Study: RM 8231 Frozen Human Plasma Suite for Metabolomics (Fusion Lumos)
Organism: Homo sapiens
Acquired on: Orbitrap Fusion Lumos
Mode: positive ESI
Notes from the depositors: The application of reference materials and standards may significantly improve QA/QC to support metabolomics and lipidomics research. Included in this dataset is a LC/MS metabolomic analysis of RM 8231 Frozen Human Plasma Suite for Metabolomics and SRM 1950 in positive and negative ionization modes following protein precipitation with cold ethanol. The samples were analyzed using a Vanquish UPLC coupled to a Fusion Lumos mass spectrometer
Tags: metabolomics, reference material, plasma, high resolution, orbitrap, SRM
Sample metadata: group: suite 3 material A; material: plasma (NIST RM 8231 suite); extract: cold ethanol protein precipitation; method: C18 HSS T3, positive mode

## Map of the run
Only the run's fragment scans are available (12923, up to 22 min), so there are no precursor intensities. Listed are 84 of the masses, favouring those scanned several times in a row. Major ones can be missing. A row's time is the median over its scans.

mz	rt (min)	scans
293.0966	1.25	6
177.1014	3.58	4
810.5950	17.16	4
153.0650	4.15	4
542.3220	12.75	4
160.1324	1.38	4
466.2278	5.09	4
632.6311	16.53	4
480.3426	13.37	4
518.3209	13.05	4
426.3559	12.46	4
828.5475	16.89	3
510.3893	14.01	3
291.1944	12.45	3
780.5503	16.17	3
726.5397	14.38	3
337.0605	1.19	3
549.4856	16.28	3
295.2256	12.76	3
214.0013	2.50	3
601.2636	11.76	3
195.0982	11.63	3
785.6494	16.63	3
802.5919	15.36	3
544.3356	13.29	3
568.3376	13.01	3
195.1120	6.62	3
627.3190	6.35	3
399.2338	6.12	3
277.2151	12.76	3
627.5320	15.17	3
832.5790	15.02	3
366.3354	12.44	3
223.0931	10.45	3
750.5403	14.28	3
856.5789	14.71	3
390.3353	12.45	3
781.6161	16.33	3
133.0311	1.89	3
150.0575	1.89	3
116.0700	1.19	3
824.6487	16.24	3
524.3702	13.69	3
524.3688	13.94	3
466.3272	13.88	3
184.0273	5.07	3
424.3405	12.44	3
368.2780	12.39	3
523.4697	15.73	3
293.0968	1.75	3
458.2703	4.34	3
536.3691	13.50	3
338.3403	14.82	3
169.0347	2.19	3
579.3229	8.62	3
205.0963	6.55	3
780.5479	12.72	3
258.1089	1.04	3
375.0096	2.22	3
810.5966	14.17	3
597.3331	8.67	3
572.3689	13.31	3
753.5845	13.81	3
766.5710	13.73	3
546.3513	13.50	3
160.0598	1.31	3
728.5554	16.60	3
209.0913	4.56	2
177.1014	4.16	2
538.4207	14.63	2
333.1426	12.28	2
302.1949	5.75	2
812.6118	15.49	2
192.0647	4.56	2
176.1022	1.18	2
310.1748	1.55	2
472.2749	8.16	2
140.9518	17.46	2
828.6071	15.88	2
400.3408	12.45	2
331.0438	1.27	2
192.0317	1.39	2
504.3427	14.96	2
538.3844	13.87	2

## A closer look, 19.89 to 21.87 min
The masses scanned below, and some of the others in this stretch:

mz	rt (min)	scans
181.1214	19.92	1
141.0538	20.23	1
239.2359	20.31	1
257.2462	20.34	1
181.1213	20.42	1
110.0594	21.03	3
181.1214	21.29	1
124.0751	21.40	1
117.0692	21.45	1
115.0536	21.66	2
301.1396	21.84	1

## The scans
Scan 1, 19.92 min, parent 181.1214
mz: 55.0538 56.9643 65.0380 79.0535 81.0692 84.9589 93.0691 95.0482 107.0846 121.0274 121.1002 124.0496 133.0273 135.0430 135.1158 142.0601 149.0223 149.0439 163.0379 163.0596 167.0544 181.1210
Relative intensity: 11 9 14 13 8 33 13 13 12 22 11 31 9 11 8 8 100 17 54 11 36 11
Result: Ion formula probably C11H17O2+. The call may need more than this one scan. Some main peaks are unassigned, so the spectrum may be mixed.

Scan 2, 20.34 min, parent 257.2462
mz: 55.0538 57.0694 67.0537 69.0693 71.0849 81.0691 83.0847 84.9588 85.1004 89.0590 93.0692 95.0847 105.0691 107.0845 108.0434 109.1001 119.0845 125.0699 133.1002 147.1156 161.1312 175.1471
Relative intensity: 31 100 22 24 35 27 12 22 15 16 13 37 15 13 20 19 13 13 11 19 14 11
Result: [M+H]+ of C16H32O2; probably Palmitic acid, CCCCCCCCCCCCCCCC(=O)O or a near isomer.
Peak formulas, by exact mass:
109.1001 = C8H13+
107.0845 = C8H11+
95.0847 = C7H11+
93.0692 = C7H9+
85.1004 = C6H13+
83.0847 = C6H11+
81.0691 = C6H9+
71.0849 = C5H11+
69.0693 = C5H9+
67.0537 = C5H7+
57.0694 = C4H9+
55.0538 = C4H7+
Ranked candidates for C16H32O2 [M+H]+:
Palmitic acid, CCCCCCCCCCCCCCCC(=O)O, p=0.48
none of these, p=0.52

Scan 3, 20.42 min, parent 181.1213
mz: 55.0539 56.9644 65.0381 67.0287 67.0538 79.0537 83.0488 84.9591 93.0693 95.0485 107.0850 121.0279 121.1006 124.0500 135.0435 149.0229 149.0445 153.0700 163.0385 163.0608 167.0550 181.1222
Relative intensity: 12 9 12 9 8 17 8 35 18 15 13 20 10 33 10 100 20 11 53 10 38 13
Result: Ion formula probably C11H17O2+. The call may need more than this one scan. Some main peaks are unassigned, so the spectrum may be mixed.

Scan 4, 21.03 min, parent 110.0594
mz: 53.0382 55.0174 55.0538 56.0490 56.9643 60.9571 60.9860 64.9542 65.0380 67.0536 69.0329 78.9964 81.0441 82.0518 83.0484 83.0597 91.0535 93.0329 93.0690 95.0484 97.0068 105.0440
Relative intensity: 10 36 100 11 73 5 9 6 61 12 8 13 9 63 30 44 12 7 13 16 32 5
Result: Ion formula C6H8NO+; adduct and structure open. A better scan would help confirm this.

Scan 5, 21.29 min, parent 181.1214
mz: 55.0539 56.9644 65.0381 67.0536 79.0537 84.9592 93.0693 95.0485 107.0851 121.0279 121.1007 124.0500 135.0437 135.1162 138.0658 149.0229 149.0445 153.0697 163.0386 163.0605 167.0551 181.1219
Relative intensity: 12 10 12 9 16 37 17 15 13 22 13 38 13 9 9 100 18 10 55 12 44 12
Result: Ion formula probably C11H17O2+. The call may need more than this one scan. Some main peaks are unassigned, so the spectrum may be mixed.

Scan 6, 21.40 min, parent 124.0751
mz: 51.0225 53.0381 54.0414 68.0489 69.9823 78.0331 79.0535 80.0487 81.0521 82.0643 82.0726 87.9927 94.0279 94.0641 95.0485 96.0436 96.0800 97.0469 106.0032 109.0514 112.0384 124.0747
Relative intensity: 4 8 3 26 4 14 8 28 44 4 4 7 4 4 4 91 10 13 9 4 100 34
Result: C7H10NO+; most likely C7H9NO as [M+H]+. No structure assigned.
Peak formulas, by exact mass:
124.0747 = precursor
96.0800 = C6H10N+ loss of CO
96.0436 = C5H6NO+ loss of C2H4
94.0279 = C5H4NO+ loss of C2H6
82.0643 = C5H8N+ loss of C2H2O
80.0487 = C5H6N+ loss of C2H4O
79.0535 = C6H7+ loss of CH3NO
78.0331 = C5H4N+ loss of C2H6O
68.0489 = C4H6N+ loss of C3H4O
53.0381 = C4H5+ loss of C3H5NO

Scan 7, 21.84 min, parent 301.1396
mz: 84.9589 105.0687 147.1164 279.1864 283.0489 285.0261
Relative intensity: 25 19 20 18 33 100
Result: Ion formula C16H22NaO4+; adduct and structure open. Possibly formed in the source.

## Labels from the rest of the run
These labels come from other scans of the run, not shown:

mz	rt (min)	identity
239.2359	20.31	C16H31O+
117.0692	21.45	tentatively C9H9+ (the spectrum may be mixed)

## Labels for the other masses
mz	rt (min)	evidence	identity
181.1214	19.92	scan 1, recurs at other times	tentatively C11H17O2+ (the spectrum may be mixed) (perhaps background, or a peak's tail)
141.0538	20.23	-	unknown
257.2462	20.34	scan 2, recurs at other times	likely Palmitic acid or an isomer, C16H32O2 [M+H]+ (perhaps background, or a peak's tail)
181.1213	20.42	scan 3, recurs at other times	tentatively C11H17O2+ (the spectrum may be mixed) (perhaps background, or a peak's tail)
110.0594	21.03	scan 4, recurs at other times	probably C6H8NO+ (perhaps background, or a peak's tail)
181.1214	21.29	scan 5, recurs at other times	tentatively C11H17O2+ (the spectrum may be mixed) (perhaps background, or a peak's tail)
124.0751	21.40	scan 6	probably C7H9NO [M+H]+
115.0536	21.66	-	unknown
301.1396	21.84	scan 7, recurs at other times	probably C16H22NaO4+ (perhaps background, or a peak's tail)